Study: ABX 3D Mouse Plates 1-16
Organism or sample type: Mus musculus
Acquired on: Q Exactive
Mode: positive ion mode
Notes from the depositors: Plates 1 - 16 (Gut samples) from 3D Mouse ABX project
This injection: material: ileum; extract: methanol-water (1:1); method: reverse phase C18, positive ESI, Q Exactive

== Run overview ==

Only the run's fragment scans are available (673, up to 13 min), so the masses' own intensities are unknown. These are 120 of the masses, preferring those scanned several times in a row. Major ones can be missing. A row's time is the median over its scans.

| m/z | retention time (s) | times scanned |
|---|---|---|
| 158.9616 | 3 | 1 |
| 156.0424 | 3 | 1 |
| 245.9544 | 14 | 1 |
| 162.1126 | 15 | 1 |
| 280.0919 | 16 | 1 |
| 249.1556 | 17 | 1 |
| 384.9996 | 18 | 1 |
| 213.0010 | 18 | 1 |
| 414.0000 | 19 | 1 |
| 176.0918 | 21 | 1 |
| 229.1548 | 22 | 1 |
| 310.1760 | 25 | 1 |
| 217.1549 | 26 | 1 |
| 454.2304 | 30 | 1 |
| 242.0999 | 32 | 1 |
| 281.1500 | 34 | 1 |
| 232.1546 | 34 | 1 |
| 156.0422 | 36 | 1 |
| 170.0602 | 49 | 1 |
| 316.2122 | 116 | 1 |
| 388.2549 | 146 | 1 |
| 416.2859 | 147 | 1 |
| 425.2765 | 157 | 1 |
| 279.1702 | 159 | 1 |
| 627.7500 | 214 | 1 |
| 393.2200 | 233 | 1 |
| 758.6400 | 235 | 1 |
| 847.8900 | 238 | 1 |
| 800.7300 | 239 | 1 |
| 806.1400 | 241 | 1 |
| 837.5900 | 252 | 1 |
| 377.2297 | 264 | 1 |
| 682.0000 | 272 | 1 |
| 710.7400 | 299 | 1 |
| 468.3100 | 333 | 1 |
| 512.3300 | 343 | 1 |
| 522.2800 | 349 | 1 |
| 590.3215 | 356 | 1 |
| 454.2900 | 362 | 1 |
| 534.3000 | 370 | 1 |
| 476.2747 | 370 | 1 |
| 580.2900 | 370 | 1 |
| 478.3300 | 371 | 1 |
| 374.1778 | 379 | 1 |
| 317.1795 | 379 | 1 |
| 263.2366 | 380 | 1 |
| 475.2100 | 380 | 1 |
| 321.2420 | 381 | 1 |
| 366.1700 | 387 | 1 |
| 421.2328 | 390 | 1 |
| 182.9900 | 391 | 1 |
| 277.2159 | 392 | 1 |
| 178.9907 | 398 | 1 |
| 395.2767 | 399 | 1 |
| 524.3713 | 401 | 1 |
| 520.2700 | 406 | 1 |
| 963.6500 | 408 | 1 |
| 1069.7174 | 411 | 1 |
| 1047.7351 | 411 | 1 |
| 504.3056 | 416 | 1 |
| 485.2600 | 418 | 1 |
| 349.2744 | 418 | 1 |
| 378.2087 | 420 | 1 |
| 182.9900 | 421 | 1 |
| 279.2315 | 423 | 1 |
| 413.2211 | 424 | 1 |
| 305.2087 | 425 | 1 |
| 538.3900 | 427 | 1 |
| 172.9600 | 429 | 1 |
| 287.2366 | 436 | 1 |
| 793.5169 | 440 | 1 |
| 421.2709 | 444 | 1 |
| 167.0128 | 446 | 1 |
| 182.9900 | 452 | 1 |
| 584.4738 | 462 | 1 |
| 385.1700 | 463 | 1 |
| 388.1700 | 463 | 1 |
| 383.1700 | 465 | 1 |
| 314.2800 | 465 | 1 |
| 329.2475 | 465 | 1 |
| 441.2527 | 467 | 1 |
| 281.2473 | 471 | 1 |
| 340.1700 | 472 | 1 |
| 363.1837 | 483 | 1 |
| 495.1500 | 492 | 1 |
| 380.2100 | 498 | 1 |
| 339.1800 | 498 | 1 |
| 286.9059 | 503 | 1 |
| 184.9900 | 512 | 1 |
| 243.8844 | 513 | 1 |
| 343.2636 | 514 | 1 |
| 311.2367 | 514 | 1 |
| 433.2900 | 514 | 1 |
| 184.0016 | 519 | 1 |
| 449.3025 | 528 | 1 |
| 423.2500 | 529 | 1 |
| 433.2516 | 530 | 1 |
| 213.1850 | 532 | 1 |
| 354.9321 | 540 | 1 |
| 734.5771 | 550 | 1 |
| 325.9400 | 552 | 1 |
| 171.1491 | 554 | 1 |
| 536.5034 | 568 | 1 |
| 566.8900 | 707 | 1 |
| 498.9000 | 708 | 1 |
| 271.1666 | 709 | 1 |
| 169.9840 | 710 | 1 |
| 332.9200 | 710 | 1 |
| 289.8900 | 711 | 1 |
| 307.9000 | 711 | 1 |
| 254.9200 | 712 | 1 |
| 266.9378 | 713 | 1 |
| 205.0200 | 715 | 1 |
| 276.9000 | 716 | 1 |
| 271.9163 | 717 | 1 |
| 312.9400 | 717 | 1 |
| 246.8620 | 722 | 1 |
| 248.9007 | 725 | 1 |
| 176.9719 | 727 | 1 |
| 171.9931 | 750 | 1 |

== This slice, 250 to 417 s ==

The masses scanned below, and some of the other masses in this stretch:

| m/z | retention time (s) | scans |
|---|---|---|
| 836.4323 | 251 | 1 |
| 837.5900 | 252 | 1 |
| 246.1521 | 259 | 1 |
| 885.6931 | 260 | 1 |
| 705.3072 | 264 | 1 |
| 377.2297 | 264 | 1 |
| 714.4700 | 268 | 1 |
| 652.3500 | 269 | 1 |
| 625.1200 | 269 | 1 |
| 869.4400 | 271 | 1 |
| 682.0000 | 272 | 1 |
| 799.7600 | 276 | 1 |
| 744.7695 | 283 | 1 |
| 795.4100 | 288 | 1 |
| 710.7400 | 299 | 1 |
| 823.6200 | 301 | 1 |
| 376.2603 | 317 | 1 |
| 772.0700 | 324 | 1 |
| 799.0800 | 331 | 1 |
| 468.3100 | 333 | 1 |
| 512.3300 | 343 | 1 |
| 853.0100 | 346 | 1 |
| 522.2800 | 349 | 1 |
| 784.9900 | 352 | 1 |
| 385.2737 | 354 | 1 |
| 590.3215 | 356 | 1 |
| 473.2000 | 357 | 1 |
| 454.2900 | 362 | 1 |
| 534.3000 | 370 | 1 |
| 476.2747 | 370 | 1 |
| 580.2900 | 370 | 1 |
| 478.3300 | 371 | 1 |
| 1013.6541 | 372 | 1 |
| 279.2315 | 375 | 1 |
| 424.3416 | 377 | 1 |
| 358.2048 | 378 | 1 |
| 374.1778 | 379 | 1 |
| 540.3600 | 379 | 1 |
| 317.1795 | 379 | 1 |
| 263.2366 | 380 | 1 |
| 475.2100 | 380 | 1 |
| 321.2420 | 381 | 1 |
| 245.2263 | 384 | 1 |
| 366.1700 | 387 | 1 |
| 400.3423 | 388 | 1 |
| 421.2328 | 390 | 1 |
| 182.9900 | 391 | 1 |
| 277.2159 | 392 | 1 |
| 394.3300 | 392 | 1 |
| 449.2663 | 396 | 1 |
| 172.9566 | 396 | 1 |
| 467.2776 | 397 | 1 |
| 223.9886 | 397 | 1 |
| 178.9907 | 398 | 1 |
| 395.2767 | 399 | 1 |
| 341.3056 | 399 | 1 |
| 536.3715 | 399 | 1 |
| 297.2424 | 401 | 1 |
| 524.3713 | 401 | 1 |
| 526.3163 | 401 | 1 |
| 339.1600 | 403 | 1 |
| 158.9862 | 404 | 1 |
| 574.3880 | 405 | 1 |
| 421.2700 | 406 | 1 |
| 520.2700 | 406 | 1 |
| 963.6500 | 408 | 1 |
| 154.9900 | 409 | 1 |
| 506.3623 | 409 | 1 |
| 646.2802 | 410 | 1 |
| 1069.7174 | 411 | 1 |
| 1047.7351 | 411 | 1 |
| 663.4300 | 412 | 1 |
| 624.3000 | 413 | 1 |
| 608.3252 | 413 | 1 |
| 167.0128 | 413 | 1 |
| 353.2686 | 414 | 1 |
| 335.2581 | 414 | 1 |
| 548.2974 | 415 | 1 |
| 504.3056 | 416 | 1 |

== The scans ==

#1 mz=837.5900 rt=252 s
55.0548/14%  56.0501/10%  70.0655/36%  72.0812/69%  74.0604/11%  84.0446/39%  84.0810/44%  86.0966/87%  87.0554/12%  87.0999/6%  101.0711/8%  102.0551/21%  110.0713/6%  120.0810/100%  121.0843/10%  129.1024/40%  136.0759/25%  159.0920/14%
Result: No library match. Formula: undetermined. Fragments with one fitting formula: 129.1024 C6H13N2O+, 120.0810 C8H10N+, 86.0966 C5H12N+, 84.0810 C5H10N+, 72.0812 C4H10N+.

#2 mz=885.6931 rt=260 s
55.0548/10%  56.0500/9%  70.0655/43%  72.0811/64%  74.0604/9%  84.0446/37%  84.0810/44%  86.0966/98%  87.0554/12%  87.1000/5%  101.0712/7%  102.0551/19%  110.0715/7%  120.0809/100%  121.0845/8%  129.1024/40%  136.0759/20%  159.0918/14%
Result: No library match. Formula: undetermined. Fragments with one fitting formula: 120.0809 C8H10N+, 86.0966 C5H12N+, 84.0810 C5H10N+, 72.0811 C4H10N+, 70.0655 C4H8N+.

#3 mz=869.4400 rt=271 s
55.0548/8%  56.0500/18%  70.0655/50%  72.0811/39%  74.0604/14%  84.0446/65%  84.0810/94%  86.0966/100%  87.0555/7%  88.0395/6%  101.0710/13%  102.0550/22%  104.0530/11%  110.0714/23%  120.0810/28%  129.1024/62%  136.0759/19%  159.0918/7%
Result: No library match. Formula: undetermined. Fragments with one fitting formula: 129.1024 C6H13N2O+, 86.0966 C5H12N+, 84.0810 C5H10N+, 84.0446 C4H6NO+, 70.0655 C4H8N+.

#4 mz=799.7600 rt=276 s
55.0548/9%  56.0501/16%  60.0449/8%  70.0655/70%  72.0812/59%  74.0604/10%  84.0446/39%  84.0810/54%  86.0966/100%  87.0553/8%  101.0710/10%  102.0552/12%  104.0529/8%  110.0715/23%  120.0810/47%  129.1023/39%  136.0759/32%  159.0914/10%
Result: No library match. Formula: undetermined. Fragments with one fitting formula: 120.0810 C8H10N+, 86.0966 C5H12N+, 84.0810 C5H10N+, 72.0812 C4H10N+, 70.0655 C4H8N+.

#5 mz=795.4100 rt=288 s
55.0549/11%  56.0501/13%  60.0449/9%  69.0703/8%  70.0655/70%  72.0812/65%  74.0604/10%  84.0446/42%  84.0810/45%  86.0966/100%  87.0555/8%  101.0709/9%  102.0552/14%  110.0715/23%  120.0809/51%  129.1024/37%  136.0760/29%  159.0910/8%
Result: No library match. Formula: undetermined. Fragments with one fitting formula: 120.0809 C8H10N+, 86.0966 C5H12N+, 84.0810 C5H10N+, 72.0812 C4H10N+, 70.0655 C4H8N+.

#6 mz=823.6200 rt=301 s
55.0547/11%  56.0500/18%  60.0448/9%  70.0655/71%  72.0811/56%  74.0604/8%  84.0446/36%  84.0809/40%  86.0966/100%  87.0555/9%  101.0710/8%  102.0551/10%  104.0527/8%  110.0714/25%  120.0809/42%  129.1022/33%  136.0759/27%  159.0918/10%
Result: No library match. Formula: undetermined. Fragments with one fitting formula: 120.0809 C8H10N+, 86.0966 C5H12N+, 84.0809 C5H10N+, 72.0811 C4H10N+, 70.0655 C4H8N+.

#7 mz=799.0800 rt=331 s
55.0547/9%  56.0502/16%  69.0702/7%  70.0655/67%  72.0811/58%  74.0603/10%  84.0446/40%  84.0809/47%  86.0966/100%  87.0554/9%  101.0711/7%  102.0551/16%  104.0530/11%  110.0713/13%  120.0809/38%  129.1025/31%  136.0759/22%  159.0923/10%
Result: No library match. Formula: undetermined. Fragments with one fitting formula: 86.0966 C5H12N+, 84.0809 C5H10N+, 84.0446 C4H6NO+, 72.0811 C4H10N+, 70.0655 C4H8N+.

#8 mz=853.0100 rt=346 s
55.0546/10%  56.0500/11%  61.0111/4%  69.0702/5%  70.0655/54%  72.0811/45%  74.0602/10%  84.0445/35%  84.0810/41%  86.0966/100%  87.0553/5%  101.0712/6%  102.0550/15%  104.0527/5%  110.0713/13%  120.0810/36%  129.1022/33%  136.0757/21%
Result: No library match. Formula: undetermined. Fragments with one fitting formula: 120.0810 C8H10N+, 86.0966 C5H12N+, 84.0810 C5H10N+, 72.0811 C4H10N+, 70.0655 C4H8N+.

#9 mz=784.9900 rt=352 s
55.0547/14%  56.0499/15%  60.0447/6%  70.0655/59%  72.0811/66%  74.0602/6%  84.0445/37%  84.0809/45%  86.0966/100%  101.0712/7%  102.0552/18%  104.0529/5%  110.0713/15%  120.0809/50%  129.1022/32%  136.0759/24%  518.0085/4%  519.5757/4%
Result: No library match. Formula: undetermined. Fragments with one fitting formula: 120.0809 C8H10N+, 86.0966 C5H12N+, 84.0809 C5H10N+, 72.0811 C4H10N+, 70.0655 C4H8N+.

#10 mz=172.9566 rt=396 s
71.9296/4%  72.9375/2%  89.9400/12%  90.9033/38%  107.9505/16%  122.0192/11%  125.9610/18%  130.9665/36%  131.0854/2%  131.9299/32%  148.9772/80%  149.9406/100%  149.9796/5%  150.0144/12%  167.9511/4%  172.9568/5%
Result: Likely inorganic or metal-containing ion.

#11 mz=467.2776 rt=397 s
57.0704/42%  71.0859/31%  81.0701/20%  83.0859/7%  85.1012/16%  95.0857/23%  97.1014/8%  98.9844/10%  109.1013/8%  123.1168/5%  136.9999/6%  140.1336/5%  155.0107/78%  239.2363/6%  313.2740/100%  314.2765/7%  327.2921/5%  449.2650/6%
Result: Assigned ions: 313.2740 C19H37O3+, 155.0107 C3H8O5P+, 57.0704 C4H9+. Best ion formula, uncertain: C22H44O8P+.

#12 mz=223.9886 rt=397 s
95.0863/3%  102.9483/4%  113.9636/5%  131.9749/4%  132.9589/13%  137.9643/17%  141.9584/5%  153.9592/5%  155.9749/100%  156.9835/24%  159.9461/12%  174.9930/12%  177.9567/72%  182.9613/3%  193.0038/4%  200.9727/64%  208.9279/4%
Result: Likely inorganic or metal-containing ion.

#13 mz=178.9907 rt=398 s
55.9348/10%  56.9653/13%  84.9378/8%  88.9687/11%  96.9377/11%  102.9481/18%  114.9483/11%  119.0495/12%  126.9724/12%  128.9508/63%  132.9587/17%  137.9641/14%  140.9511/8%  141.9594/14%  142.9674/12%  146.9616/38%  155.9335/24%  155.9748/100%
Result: Likely inorganic or metal-containing ion.

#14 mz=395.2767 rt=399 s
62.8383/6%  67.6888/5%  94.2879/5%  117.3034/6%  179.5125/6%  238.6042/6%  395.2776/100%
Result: Composition C21H40NaO5+; not identified further. This ion alone may not settle the call.

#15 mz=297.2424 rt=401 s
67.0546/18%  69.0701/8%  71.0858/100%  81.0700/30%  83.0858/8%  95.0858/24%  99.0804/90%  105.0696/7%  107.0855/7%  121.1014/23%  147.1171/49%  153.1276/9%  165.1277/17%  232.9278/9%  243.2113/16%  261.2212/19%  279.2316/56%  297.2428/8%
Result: Assigned product ions: 279.2316 C18H31O2+, 147.1171 C11H15+, 99.0804 C6H11O+, 95.0858 C7H11+, 81.0700 C6H9+, 71.0858 C5H11+. A weak lead: FA 18:2;O, C18H32O3, [M+H]+.

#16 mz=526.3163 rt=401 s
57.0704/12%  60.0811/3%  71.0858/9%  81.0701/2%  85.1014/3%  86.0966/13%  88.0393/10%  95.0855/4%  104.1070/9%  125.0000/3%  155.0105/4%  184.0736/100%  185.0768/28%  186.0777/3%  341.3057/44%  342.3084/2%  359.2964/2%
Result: A weak lead: LPS 18:0, C24H48NO9P, [M+H]+. This scan alone may not settle the call.

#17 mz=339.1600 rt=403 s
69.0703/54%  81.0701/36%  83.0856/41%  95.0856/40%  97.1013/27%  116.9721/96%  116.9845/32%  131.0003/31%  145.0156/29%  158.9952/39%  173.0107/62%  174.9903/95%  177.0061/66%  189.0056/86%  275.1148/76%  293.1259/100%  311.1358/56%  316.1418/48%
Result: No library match. Formula: undetermined. Fragments with one fitting formula: 97.1013 C7H13+, 95.0856 C7H11+, 83.0856 C6H11+, 81.0701 C6H9+, 69.0703 C5H9+.

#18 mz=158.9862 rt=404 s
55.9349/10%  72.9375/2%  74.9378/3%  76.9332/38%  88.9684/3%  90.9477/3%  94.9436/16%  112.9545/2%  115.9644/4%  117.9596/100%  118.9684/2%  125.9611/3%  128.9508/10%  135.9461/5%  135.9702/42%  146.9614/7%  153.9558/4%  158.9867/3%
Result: Likely inorganic or metal-containing ion.

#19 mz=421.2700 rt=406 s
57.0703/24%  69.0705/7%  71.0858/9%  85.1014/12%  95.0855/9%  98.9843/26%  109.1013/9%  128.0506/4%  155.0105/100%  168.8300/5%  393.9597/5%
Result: Fragments: 155.0105 C3H8O5P+, 109.1013 C8H13+, 98.9843 H4O4P+, 85.1014 C6H13+, 71.0858 C5H11+, 57.0703 C4H9+. Best ion formula, uncertain: C21H42O6P+.
Chance of each structure for C21H41O6P [M+H]+:
- CPA(18:0/0:0), CCCCCCCCCCCCCCCCCC(=O)OCC1COP(=O)(O)O1, p=0.41
- other, p=0.59

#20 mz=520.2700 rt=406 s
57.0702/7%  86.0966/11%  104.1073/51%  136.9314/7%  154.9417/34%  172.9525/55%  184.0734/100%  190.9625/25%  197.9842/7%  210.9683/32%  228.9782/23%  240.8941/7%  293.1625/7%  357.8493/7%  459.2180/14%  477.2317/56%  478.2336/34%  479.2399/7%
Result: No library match. Formula: undetermined. Fragments with one fitting formula: 104.1073 C5H14NO+, 86.0966 C5H12N+, 57.0702 C4H9+.

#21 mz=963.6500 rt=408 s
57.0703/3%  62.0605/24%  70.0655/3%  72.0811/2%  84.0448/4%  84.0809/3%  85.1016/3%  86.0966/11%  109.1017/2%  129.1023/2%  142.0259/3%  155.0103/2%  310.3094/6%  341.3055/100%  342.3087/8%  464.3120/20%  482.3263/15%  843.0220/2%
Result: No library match. Formula: undetermined. Fragments with one fitting formula: 86.0966 C5H12N+, 62.0605 C2H8NO+.

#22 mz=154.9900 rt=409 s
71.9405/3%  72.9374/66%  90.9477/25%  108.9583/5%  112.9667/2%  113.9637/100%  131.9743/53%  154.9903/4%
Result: Likely inorganic or metal-containing ion.

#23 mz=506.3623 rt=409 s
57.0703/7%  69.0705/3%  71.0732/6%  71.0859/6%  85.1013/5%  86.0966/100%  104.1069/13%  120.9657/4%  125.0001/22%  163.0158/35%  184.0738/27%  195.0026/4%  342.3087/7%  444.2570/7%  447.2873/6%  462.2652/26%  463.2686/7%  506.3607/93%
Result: Likely the lipid LPC 18:0 (C26H54NO7P, [M+H-H2O]+).

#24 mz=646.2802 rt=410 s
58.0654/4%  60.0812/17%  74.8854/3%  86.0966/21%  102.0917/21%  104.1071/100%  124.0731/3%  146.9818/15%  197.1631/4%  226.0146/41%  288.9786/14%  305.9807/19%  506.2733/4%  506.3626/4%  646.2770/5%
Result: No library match. Formula: undetermined. Fragments with one fitting formula: 104.1071 C5H14NO+, 102.0917 C5H12NO+, 86.0966 C5H12N+, 60.0812 C3H10N+.

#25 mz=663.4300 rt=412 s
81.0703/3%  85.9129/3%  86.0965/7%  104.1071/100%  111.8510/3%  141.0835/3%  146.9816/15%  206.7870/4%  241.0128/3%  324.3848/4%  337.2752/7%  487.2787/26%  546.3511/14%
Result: Best ion formula, uncertain: C31H65N2NaO9P+. This ion alone may not settle the call.

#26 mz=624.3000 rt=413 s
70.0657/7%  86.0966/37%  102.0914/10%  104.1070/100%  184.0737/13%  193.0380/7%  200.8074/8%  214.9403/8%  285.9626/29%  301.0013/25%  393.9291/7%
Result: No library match. Formula: undetermined. Fragments with one fitting formula: 104.1070 C5H14NO+, 102.0914 C5H12NO+, 86.0966 C5H12N+, 70.0657 C4H8N+.

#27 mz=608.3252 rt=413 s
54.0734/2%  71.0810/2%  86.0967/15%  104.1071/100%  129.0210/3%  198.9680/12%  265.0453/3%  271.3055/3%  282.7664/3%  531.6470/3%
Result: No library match. Formula: undetermined. Fragments with one fitting formula: 104.1071 C5H14NO+, 86.0967 C5H12N+.

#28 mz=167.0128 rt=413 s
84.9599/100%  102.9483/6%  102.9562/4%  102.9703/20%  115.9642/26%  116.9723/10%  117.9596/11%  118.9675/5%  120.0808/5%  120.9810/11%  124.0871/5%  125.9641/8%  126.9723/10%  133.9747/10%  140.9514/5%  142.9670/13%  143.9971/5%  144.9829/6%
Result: Likely inorganic or metal-containing ion.

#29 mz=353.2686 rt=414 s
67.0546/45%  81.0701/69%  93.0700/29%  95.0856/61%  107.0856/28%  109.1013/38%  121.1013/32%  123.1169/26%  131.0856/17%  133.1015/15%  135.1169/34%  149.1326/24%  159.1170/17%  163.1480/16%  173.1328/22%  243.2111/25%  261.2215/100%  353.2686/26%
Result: Assigned ions: 261.2215 C18H29O+, 95.0856 C7H11+, 81.0701 C6H9+. A weak lead: MG 18:3, C21H36O4, [M+H]+.

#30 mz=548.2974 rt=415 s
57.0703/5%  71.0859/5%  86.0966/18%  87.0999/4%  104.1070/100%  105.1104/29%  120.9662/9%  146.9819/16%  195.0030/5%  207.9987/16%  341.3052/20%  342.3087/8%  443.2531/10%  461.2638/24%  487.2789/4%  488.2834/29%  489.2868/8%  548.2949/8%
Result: A weak lead: LPS 18:0, C24H48NO9P, [M+Na]+.

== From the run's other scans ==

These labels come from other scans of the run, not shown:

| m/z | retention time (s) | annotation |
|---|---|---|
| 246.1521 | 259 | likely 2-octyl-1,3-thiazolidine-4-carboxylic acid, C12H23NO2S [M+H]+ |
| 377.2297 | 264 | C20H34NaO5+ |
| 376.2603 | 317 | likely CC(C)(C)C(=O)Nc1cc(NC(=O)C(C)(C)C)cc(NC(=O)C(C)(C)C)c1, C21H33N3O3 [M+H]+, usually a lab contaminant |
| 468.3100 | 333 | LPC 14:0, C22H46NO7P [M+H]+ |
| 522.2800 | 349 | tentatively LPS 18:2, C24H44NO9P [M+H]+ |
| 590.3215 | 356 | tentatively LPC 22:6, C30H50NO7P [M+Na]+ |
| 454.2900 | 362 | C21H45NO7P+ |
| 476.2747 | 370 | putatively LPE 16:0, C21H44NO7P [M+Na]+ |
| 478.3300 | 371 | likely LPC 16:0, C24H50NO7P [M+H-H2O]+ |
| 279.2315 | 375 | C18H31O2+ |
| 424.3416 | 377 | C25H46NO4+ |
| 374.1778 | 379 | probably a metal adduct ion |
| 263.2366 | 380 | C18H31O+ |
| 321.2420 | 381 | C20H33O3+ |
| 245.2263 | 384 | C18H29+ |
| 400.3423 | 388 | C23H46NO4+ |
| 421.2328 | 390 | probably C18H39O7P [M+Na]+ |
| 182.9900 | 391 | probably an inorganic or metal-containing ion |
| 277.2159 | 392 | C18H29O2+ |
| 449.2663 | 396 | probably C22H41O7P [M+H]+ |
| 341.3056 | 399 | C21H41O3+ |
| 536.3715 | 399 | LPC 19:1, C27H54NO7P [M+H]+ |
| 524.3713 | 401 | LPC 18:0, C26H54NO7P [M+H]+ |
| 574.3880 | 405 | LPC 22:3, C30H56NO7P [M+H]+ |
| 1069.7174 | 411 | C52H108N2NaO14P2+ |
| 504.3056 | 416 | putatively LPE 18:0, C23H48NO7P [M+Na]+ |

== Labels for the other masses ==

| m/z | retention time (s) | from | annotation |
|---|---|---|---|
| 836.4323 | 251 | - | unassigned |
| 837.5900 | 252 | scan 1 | unassigned |
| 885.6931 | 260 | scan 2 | unassigned |
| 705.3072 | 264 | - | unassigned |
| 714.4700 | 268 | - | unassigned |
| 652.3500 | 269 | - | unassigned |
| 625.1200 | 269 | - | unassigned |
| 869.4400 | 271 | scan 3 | unassigned |
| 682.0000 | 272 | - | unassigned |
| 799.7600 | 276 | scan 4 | unassigned |
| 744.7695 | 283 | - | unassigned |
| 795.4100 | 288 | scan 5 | unassigned |
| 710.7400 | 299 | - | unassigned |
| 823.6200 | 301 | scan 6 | unassigned |
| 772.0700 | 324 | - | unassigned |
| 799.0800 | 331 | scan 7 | unassigned |
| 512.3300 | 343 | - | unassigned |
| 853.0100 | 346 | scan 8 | unassigned |
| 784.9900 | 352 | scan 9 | unassigned |
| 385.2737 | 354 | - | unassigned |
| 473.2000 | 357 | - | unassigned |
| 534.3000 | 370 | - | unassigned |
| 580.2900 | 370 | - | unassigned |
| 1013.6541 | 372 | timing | probably [2M+Na]+ of the molecule that gives 478.3300 (likely LPC 16:0) |
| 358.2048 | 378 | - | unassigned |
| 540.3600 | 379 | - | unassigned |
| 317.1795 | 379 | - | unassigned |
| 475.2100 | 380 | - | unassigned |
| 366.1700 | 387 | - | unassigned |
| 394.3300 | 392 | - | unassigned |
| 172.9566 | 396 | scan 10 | probably an inorganic or metal-containing ion |
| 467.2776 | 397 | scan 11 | tentatively C22H44O8P+ |
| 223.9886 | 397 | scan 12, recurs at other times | probably an inorganic or metal-containing ion (perhaps background, or a peak's tail) |
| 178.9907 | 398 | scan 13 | probably an inorganic or metal-containing ion |
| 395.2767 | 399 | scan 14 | probably C21H40NaO5+ |
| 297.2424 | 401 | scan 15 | tentatively FA 18:2;O, C18H32O3 [M+H]+ |
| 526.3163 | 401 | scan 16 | tentatively LPS 18:0, C24H48NO9P [M+H]+ |
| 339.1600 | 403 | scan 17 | unassigned |
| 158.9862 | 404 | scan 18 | probably an inorganic or metal-containing ion |
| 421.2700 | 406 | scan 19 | tentatively C21H42O6P+ |
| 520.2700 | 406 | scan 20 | unassigned |
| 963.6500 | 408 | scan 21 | unassigned |
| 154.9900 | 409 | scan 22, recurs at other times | probably an inorganic or metal-containing ion (perhaps background, or a peak's tail) |
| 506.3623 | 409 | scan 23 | likely LPC 18:0, C26H54NO7P [M+H-H2O]+ |
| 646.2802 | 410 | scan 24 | unassigned |
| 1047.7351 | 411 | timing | probably [2M+H]+ of the molecule that gives 506.3623 (likely LPC 18:0) |
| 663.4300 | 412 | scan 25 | tentatively C31H65N2NaO9P+ |
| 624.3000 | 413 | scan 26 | unassigned |
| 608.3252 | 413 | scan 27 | unassigned |
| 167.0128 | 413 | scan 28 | probably an inorganic or metal-containing ion |
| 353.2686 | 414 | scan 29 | tentatively MG 18:3, C21H36O4 [M+H]+ |
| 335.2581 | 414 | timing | probably [M+H-H2O]+ of the molecule that gives 353.2686 (tentatively MG 18:3) |
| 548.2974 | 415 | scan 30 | tentatively LPS 18:0, C24H48NO9P [M+Na]+ |

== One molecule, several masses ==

- At 371 s, 2 masses probably come from one molecule, likely LPC 16:0 (C24H50NO7P): 478.3300 [M+H-H2O]+ and 1013.6541 [2M+Na]+.
- At 409 s, 2 masses probably come from one molecule, likely LPC 18:0 (C26H54NO7P): 506.3623 [M+H-H2O]+ and 1047.7351 [2M+H]+.
- At 414 s, 2 masses probably come from one molecule, tentatively MG 18:3 (C21H36O4): 353.2686 [M+H]+ and 335.2581 [M+H-H2O]+.